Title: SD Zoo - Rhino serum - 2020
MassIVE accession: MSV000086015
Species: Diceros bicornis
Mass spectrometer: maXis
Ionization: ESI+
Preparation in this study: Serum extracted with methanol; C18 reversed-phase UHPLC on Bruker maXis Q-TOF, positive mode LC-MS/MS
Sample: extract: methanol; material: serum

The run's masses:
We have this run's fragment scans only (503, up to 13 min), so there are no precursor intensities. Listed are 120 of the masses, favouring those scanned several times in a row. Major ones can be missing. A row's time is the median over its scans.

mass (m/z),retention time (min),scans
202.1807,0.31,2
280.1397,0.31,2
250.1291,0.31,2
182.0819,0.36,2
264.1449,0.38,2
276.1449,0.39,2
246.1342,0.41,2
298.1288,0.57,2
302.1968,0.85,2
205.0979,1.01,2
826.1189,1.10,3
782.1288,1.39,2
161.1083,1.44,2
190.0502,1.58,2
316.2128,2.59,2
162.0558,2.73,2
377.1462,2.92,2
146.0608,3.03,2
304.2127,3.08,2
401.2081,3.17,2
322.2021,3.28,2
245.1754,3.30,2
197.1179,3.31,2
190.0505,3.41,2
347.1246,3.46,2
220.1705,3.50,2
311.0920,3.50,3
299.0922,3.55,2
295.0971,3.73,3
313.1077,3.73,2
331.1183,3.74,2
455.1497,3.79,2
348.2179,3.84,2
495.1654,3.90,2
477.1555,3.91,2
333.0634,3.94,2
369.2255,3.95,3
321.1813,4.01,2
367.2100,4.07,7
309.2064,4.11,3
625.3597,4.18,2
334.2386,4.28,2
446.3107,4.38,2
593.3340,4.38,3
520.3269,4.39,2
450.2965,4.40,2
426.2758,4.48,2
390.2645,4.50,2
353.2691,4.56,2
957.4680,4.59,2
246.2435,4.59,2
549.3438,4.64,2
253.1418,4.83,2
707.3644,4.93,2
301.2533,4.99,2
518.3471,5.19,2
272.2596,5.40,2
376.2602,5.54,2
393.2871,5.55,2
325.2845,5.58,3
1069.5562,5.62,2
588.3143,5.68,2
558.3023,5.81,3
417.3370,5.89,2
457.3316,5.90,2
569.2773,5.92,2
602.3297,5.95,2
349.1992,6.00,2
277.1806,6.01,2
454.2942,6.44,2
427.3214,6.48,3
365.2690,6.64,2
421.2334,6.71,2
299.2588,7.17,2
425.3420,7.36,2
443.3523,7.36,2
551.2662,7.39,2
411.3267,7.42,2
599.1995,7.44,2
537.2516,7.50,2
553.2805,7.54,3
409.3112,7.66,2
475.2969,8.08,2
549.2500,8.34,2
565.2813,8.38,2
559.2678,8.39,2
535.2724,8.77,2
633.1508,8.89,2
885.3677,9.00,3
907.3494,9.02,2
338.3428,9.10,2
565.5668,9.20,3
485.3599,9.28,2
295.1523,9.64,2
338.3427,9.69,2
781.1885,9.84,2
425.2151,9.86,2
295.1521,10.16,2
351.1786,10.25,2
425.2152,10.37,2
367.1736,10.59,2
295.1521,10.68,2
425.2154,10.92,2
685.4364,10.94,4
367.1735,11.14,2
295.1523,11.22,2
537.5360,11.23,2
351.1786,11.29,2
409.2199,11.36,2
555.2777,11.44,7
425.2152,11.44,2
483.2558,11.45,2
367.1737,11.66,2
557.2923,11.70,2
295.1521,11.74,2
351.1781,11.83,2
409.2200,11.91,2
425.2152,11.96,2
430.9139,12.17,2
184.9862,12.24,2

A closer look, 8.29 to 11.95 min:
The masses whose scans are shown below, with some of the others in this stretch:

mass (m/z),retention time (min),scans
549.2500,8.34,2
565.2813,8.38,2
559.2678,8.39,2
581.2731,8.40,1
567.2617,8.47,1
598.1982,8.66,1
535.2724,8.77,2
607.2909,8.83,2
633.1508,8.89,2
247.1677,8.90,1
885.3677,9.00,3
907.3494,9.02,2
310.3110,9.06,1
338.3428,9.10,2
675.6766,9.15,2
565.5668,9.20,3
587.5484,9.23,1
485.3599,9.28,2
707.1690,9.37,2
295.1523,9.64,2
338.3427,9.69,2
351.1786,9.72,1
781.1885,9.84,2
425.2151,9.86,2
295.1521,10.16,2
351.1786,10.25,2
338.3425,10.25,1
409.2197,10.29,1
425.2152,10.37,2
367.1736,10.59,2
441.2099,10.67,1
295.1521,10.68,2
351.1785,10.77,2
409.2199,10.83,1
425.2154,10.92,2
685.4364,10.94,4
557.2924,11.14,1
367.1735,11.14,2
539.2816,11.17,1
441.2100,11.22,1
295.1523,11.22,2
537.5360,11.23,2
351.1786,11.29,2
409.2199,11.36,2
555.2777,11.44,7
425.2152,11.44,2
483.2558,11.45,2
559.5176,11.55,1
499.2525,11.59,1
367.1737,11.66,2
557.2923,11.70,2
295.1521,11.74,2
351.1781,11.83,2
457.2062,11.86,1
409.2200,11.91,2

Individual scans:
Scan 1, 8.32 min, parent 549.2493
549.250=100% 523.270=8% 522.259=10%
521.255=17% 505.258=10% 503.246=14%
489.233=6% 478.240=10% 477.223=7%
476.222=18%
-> Losses from the precursor: CO to 521.255, CO2 to 505.258, CH2O2 to 503.246.

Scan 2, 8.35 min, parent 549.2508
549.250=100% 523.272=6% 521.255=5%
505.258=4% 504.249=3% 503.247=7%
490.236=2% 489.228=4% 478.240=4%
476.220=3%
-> Losses from the precursor: CO to 521.255, CH2O2 to 503.247, C2H4O2 to 489.228.

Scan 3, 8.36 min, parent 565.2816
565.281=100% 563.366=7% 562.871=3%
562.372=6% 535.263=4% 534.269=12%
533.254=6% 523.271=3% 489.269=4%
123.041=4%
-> Losses from the precursor: CH4O to 533.254, C2H2O to 523.271.

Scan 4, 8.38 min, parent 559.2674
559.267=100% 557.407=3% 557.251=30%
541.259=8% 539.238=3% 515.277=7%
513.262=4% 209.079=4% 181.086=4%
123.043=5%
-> Ion formula probably C33H36N4NaO3+. This scan alone may not settle the call.

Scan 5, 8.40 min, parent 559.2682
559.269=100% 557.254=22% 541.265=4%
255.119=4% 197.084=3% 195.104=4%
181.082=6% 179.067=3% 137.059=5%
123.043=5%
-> Ion formula probably C33H36N4NaO3+. This scan alone may not settle the call.
Fragment ions:
195.104 C11H15O3+
197.084 C11H9N4+
255.119 C20H15+
559.269 C33H36N4NaO3+ precursor

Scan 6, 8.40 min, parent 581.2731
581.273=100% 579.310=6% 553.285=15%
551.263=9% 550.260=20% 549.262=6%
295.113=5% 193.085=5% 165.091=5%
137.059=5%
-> Ion formula probably C31H42NaO9+.
Fragment ions:
137.059 C6H10NaO2+
193.085 C9H14NaO3+
581.273 C31H42NaO9+ precursor

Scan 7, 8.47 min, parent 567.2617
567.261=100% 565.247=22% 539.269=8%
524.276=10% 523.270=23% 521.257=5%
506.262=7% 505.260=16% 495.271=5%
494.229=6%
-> Losses from the precursor: CO to 539.269, CO2 to 523.270, CH2O2 to 521.257.

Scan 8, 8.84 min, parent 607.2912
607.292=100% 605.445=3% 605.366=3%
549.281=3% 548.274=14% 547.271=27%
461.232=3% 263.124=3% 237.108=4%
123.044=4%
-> Ion formula probably C33H44NaO9+.
Fragment ions:
123.044 C7H7O2+
461.232 C27H34NaO5+ (C6H10O4 lost)
549.281 C31H42NaO7+ (C2H2O2 lost)
607.292 C33H44NaO9+ precursor

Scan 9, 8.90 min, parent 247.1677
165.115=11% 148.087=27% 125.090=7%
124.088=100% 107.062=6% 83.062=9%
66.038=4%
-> Ion formula probably C12H19N6+.
Fragment ions:
83.062 C4H7N2+ (C8H12N4 lost)
107.062 C6H7N2+ (C6H12N4 lost)
124.088 C6H10N3+ (C6H9N3 lost)
148.087 C8H10N3+ (C4H9N3 lost)
165.115 C8H13N4+ (C4H6N2 lost)

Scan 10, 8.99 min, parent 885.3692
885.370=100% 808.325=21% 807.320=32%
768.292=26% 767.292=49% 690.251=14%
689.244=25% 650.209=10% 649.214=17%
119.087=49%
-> Tentatively CC(C)(c1ccccc1)c1ccc(OP2(=O)OCC3(CO2)COP(=O)(Oc2ccc(C(C)(C)c4ccccc4)cc2C(C)(C)c2ccccc2)OC3)c(C(C)(C)c2ccccc2)c1 (C53H58O8P2, [M+H]+).
Candidates for C53H58O8P2 [M+H]+, with the chance of each:
CC(C)(c1ccccc1)c1ccc(OP2(=O)OCC3(CO2)COP(=O)(Oc2ccc(C(C)(C)c4ccccc4)cc2C(C)(C)c2ccccc2)OC3)c(C(C)(C)c2ccccc2)c1: 54%
other: 46%
Fragment ions:
119.087 C9H11+
807.320 C47H53O8P2+ (C6H6 lost)
885.370 C53H59O8P2+ precursor

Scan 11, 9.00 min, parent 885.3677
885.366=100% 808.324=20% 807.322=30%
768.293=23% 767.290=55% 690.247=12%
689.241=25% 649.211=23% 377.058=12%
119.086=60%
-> Tentatively CC(C)(c1ccccc1)c1ccc(OP2(=O)OCC3(CO2)COP(=O)(Oc2ccc(C(C)(C)c4ccccc4)cc2C(C)(C)c2ccccc2)OC3)c(C(C)(C)c2ccccc2)c1 (C53H58O8P2, [M+H]+).
Candidates for C53H58O8P2 [M+H]+, with the chance of each:
CC(C)(c1ccccc1)c1ccc(OP2(=O)OCC3(CO2)COP(=O)(Oc2ccc(C(C)(C)c4ccccc4)cc2C(C)(C)c2ccccc2)OC3)c(C(C)(C)c2ccccc2)c1: 55%
other: 45%
Fragment ions:
119.086 C9H11+
689.241 C38H43O8P2+ (C15H16 lost)
807.322 C47H53O8P2+ (C6H6 lost)
885.366 C53H59O8P2+ precursor

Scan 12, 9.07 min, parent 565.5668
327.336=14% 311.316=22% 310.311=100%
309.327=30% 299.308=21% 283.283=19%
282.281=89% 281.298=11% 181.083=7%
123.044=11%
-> Likely N-[2-(hexadecanoylamino)ethyl]octadecanamide, CCCCCCCCCCCCCCCCCC(=O)NCCNC(=O)CCCCCCCCCCCCCCC or a close isomer (C36H72N2O2, [M+H]+).
Fragment ions:
123.044 C7H7O2+
281.298 C18H37N2+
282.281 C18H36NO+
299.308 C18H39N2O+
309.327 C20H41N2+
310.311 C20H40NO+

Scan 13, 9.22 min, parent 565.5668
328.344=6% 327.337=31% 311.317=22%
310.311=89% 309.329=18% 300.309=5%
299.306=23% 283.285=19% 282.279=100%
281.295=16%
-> Likely N-[2-(hexadecanoylamino)ethyl]octadecanamide, CCCCCCCCCCCCCCCCCC(=O)NCCNC(=O)CCCCCCCCCCCCCCC or a close isomer (C36H72N2O2, [M+H]+).
Fragment ions:
281.295 C18H37N2+
282.279 C18H36NO+
299.306 C18H39N2O+
309.329 C20H41N2+
310.311 C20H40NO+
327.337 C20H43N2O+

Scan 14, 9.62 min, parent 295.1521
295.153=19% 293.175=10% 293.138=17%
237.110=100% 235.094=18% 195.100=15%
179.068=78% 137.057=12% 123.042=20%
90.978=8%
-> Ion formula probably C14H24NaO5+.
Candidates for C14H24O5 [M+Na]+, with the chance of each:
1,2-bis[(4S)-2,2-dimethyl-1,3-dioxolan-4-yl]but-3-en-2-ol, C=CC(O)(CC1COC(C)(C)O1)C1COC(C)(C)O1: 16%
other: 84%
Fragment ions:
123.042 C5H8NaO2+ (C9H16O3 lost)
179.068 C8H12NaO3+ (C6H12O2 lost)
195.100 C9H16NaO3+ (C5H8O2 lost)
235.094 C11H16NaO4+ (C3H8O lost)
237.110 C11H18NaO4+ (C3H6O lost)
295.153 C14H24NaO5+ precursor

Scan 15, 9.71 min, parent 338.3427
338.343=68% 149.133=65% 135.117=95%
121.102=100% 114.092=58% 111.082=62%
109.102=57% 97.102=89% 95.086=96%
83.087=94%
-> Ion C22H44NO+, likely [M+H]+ of C22H43NO; structure open. Class: Fatty Acyls.
Fragment ions:
83.087 C6H11+
95.086 C7H11+
97.102 C7H13+
109.102 C8H13+
111.082 C7H11O+
114.092 C6H12NO+
121.102 C9H13+
135.117 C10H15+
149.133 C11H17+
338.343 C22H44NO+ precursor

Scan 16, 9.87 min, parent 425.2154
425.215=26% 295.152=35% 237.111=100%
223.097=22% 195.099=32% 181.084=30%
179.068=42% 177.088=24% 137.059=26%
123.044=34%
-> Ion C20H34NaO8+, likely [M+Na]+ of C20H34O8; structure open.
Fragment ions:
137.059 C6H10NaO2+
179.068 C8H12NaO3+
181.084 C8H14NaO3+
195.099 C9H16NaO3+
223.097 C12H15O4+
237.111 C11H18NaO4+ (C9H16O4 lost)
295.152 C14H24NaO5+ (C6H10O3 lost)
425.215 C20H34NaO8+ precursor

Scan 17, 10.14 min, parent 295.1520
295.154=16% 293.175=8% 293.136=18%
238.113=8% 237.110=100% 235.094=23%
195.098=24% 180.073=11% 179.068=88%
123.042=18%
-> Ion formula probably C14H24NaO5+.
Candidates for C14H24O5 [M+Na]+, with the chance of each:
1,2-bis[(4S)-2,2-dimethyl-1,3-dioxolan-4-yl]but-3-en-2-ol, C=CC(O)(CC1COC(C)(C)O1)C1COC(C)(C)O1: 16%
other: 84%
Fragment ions:
123.042 C5H8NaO2+ (C9H16O3 lost)
179.068 C8H12NaO3+ (C6H12O2 lost)
235.094 C11H16NaO4+ (C3H8O lost)
237.110 C11H18NaO4+ (C3H6O lost)
295.154 C14H24NaO5+ precursor

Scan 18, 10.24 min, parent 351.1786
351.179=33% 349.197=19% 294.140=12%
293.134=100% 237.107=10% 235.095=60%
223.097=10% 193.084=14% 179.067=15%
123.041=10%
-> Ion formula probably C17H28NaO6+. This scan alone may not settle the call.

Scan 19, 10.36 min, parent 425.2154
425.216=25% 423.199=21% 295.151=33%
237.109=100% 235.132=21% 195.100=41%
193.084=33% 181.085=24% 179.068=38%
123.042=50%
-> Ion C20H34NaO8+, likely [M+Na]+ of C20H34O8; structure open.
Fragment ions:
123.042 C5H8NaO2+
179.068 C8H12NaO3+
181.085 C8H14NaO3+
193.084 C9H14NaO3+
195.100 C9H16NaO3+
235.132 C12H20NaO3+ (C8H14O5 lost)
237.109 C11H18NaO4+ (C9H16O4 lost)
295.151 C14H24NaO5+ (C6H10O3 lost)
425.216 C20H34NaO8+ precursor

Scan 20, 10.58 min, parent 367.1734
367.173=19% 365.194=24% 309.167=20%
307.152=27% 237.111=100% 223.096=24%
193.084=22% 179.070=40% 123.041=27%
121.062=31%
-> Ion C17H28NaO7+, likely [M+Na]+ of C17H28O7; structure open. This scan alone may not settle the call.
Fragment ions:
121.062 C6H10NaO+
179.070 C8H12NaO3+ (C9H16O4 lost)
193.084 C9H14NaO3+ (C8H14O4 lost)
237.111 C11H18NaO4+ (C6H10O3 lost)
307.152 C15H24NaO5+ (C2H4O2 lost)
309.167 C15H26NaO5+ (C2H2O2 lost)
367.173 C17H28NaO7+ precursor

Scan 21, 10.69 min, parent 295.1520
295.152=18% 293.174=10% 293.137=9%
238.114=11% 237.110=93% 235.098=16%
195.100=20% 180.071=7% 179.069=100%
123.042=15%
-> Ion formula probably C14H24NaO5+.
Candidates for C14H24O5 [M+Na]+, with the chance of each:
1,2-bis[(4S)-2,2-dimethyl-1,3-dioxolan-4-yl]but-3-en-2-ol, C=CC(O)(CC1COC(C)(C)O1)C1COC(C)(C)O1: 16%
other: 84%
Fragment ions:
123.042 C5H8NaO2+ (C9H16O3 lost)
179.069 C8H12NaO3+ (C6H12O2 lost)
195.100 C9H16NaO3+ (C5H8O2 lost)
237.110 C11H18NaO4+ (C3H6O lost)
295.152 C14H24NaO5+ precursor

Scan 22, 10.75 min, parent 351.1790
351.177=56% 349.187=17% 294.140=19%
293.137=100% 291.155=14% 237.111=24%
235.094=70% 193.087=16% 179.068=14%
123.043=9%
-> Ion C17H28NaO6+, likely [M+Na]+ of C17H28O6; structure open.
Fragment ions:
123.043 C5H8NaO2+
179.068 C8H12NaO3+ (C9H16O3 lost)
193.087 C11H13O3+
235.094 C11H16NaO4+ (C6H12O2 lost)
237.111 C11H18NaO4+ (C6H10O2 lost)
293.137 C14H22NaO5+ (C3H6O lost)
351.177 C17H28NaO6+ precursor

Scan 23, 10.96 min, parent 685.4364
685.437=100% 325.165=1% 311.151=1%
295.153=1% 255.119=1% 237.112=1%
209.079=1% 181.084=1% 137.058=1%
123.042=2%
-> Ion formula probably C42H63NaO4P+. This ion alone may not settle the call.

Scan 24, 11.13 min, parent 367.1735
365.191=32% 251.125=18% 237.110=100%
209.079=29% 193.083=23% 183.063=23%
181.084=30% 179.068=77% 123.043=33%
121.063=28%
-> Ion C17H28NaO7+, likely [M+Na]+ of C17H28O7; structure open. This scan alone may not settle the call.
Fragment ions:
121.063 C6H10NaO+
123.043 C5H8NaO2+
179.068 C8H12NaO3+ (C9H16O4 lost)
181.084 C8H14NaO3+ (C9H14O4 lost)
183.063 C7H12NaO4+ (C10H16O3 lost)
193.083 C9H14NaO3+ (C8H14O4 lost)
209.079 C9H14NaO4+ (C8H14O3 lost)
237.110 C11H18NaO4+ (C6H10O3 lost)
251.125 C12H20NaO4+ (C5H8O3 lost)

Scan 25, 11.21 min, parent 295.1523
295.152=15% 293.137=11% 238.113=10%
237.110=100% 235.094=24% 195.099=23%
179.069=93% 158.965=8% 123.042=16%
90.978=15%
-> Ion formula probably C14H24NaO5+.
Candidates for C14H24O5 [M+Na]+, with the chance of each:
1,2-bis[(4S)-2,2-dimethyl-1,3-dioxolan-4-yl]but-3-en-2-ol, C=CC(O)(CC1COC(C)(C)O1)C1COC(C)(C)O1: 16%
other: 84%
Fragment ions:
123.042 C5H8NaO2+ (C9H16O3 lost)
179.069 C8H12NaO3+ (C6H12O2 lost)
195.099 C9H16NaO3+ (C5H8O2 lost)
237.110 C11H18NaO4+ (C3H6O lost)
295.152 C14H24NaO5+ precursor

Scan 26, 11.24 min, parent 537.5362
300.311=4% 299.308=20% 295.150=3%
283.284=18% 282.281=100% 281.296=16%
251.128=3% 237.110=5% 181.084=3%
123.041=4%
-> Ion C34H69N2O2+, likely [M+H]+ of C34H68N2O2; structure open. This scan alone may not settle the call.
Candidates for C34H68N2O2 [M+H]+, with the chance of each:
N-[2-(hexadecanoylamino)ethyl]hexadecanamide, CCCCCCCCCCCCCCCC(=O)NCCNC(=O)CCCCCCCCCCCCCCC: 44%
other: 56%
Fragment ions:
281.296 C18H37N2+
282.281 C18H36NO+
299.308 C18H39N2O+

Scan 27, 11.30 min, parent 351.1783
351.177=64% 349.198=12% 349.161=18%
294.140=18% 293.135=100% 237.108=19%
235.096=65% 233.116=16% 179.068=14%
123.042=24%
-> Ion C17H28NaO6+, likely [M+Na]+ of C17H28O6; structure open.
Fragment ions:
123.042 C5H8NaO2+
179.068 C8H12NaO3+ (C9H16O3 lost)
233.116 C12H18NaO3+ (C5H10O3 lost)
235.096 C11H16NaO4+ (C6H12O2 lost)
293.135 C14H22NaO5+ (C3H6O lost)
351.177 C17H28NaO6+ precursor

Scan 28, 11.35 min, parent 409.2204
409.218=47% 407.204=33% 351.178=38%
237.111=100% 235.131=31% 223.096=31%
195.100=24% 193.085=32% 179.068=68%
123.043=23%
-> Ion formula probably C20H34NaO7+. The call may need more than this one scan.
Fragment ions:
123.043 C5H8NaO2+
179.068 C8H12NaO3+
193.085 C9H14NaO3+
195.100 C9H16NaO3+
223.096 C10H16NaO4+ (C10H18O3 lost)
235.131 C12H20NaO3+ (C8H14O4 lost)
237.111 C11H18NaO4+ (C9H16O3 lost)
351.178 C17H28NaO6+ (C3H6O lost)
409.218 C20H34NaO7+ precursor

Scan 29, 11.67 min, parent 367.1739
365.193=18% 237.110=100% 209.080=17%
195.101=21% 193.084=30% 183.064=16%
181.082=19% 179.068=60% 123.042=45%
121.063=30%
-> Ion C17H28NaO7+, likely [M+Na]+ of C17H28O7; structure open. This scan alone may not settle the call.
Fragment ions:
121.063 C6H10NaO+
123.042 C5H8NaO2+
179.068 C8H12NaO3+ (C9H16O4 lost)
183.064 C7H12NaO4+ (C10H16O3 lost)
193.084 C9H14NaO3+ (C8H14O4 lost)
195.101 C9H16NaO3+ (C8H12O4 lost)
209.080 C9H14NaO4+ (C8H14O3 lost)
237.110 C11H18NaO4+ (C6H10O3 lost)

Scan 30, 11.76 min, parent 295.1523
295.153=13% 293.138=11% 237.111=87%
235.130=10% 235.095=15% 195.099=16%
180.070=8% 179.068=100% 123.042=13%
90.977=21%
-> Ion formula probably C14H24NaO5+.
Candidates for C14H24O5 [M+Na]+, with the chance of each:
1,2-bis[(4S)-2,2-dimethyl-1,3-dioxolan-4-yl]but-3-en-2-ol, C=CC(O)(CC1COC(C)(C)O1)C1COC(C)(C)O1: 16%
other: 84%
Fragment ions:
123.042 C5H8NaO2+ (C9H16O3 lost)
179.068 C8H12NaO3+ (C6H12O2 lost)
195.099 C9H16NaO3+ (C5H8O2 lost)
235.095 C11H16NaO4+ (C3H8O lost)
235.130 C12H20NaO3+ (C2H4O2 lost)
237.111 C11H18NaO4+ (C3H6O lost)
295.153 C14H24NaO5+ precursor

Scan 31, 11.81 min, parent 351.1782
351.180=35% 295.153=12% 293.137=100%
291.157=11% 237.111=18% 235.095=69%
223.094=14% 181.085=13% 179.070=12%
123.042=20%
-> Ion C17H28NaO6+, likely [M+Na]+ of C17H28O6; structure open.
Fragment ions:
123.042 C5H8NaO2+
179.070 C8H12NaO3+ (C9H16O3 lost)
181.085 C8H14NaO3+ (C9H14O3 lost)
223.094 C10H16NaO4+ (C7H12O2 lost)
235.095 C11H16NaO4+ (C6H12O2 lost)
237.111 C11H18NaO4+ (C6H10O2 lost)
291.157 C15H24NaO4+ (C2H4O2 lost)
293.137 C14H22NaO5+ (C3H6O lost)
295.153 C14H24NaO5+ (C3H4O lost)
351.180 C17H28NaO6+ precursor

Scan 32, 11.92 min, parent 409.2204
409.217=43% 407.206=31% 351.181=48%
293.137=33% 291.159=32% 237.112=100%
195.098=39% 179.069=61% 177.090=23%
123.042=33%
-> Ion formula probably C20H34NaO7+. The call may need more than this one scan.
Fragment ions:
123.042 C5H8NaO2+
177.090 C9H14NaO2+
179.069 C8H12NaO3+
293.137 C14H22NaO5+ (C6H12O2 lost)

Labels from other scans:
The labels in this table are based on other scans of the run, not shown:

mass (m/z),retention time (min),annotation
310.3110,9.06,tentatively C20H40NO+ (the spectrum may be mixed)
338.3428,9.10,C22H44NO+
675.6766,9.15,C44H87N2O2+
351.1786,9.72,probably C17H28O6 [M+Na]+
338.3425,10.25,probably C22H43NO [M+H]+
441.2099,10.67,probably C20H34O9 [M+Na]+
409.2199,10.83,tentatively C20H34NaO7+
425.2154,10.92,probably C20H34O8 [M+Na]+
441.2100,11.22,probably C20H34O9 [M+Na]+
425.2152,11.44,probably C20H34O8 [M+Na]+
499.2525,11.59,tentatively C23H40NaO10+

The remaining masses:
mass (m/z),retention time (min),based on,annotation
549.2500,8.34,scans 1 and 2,not assigned
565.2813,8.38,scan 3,not assigned
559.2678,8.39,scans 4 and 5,tentatively C33H36N4NaO3+
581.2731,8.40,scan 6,tentatively C31H42NaO9+
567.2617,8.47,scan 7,not assigned
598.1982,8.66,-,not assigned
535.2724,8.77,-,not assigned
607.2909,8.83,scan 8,tentatively C33H44NaO9+
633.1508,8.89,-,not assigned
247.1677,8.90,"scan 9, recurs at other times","tentatively C12H19N6+ (perhaps background, or a peak's tail)"
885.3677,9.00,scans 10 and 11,"tentatively CC(C)(c1ccccc1)c1ccc(OP2(=O)OCC3(CO2)COP(=O)(Oc2ccc(C(C)(C)c4ccccc4)cc2C(C)(C)c2ccccc2)OC3)c(C(C)(C)c2ccccc2)c1, C53H58O8P2 [M+H]+, usually a lab contaminant"
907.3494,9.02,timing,"probably [M+Na]+ of the molecule that gives 885.3677 (C53H58O8P2), usually a lab contaminant"
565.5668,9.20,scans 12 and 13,"likely N-[2-(hexadecanoylamino)ethyl]octadecanamide or an isomer, C36H72N2O2 [M+H]+, usually a lab contaminant"
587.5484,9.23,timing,"probably [M+Na]+ of the molecule that gives 565.5668 (likely N-[2-(hexadecanoylamino)ethyl]octadecanamide or an isomer), usually a lab contaminant"
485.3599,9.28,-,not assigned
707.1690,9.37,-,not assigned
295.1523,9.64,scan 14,tentatively C14H24NaO5+
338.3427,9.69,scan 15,probably C22H43NO [M+H]+
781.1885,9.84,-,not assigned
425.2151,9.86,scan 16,probably C20H34O8 [M+Na]+
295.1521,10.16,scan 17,tentatively C14H24NaO5+
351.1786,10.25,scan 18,tentatively C17H28NaO6+
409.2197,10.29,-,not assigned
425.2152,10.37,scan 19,probably C20H34O8 [M+Na]+
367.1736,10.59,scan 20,probably C17H28O7 [M+Na]+
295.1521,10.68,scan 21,tentatively C14H24NaO5+
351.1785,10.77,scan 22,probably C17H28O6 [M+Na]+
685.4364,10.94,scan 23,tentatively C42H63NaO4P+
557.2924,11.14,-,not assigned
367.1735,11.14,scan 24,probably C17H28O7 [M+Na]+
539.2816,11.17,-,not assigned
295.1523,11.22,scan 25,tentatively C14H24NaO5+
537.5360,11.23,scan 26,probably C34H68N2O2 [M+H]+
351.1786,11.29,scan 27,probably C17H28O6 [M+Na]+
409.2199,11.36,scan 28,tentatively C20H34NaO7+
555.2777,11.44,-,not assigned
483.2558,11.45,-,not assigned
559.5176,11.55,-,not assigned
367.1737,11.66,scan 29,probably C17H28O7 [M+Na]+
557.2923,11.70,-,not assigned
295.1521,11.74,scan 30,tentatively C14H24NaO5+
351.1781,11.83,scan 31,probably C17H28O6 [M+Na]+
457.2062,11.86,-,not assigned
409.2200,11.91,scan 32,tentatively C20H34NaO7+

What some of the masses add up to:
- At 9.00 min, 2 masses probably come from one molecule, tentatively CC(C)(c1ccccc1)c1ccc(OP2(=O)OCC3(CO2)COP(=O)(Oc2ccc(C(C)(C)c4ccccc4)cc2C(C)(C)c2ccccc2)OC3)c(C(C)(C)c2ccccc2)c1 (C53H58O8P2), usually a lab contaminant: 885.3677 [M+H]+ and 907.3494 [M+Na]+.
- At 9.20 min, 2 masses probably come from one molecule, likely N-[2-(hexadecanoylamino)ethyl]octadecanamide or an isomer (C36H72N2O2), usually a lab contaminant: 565.5668 [M+H]+ and 587.5484 [M+Na]+.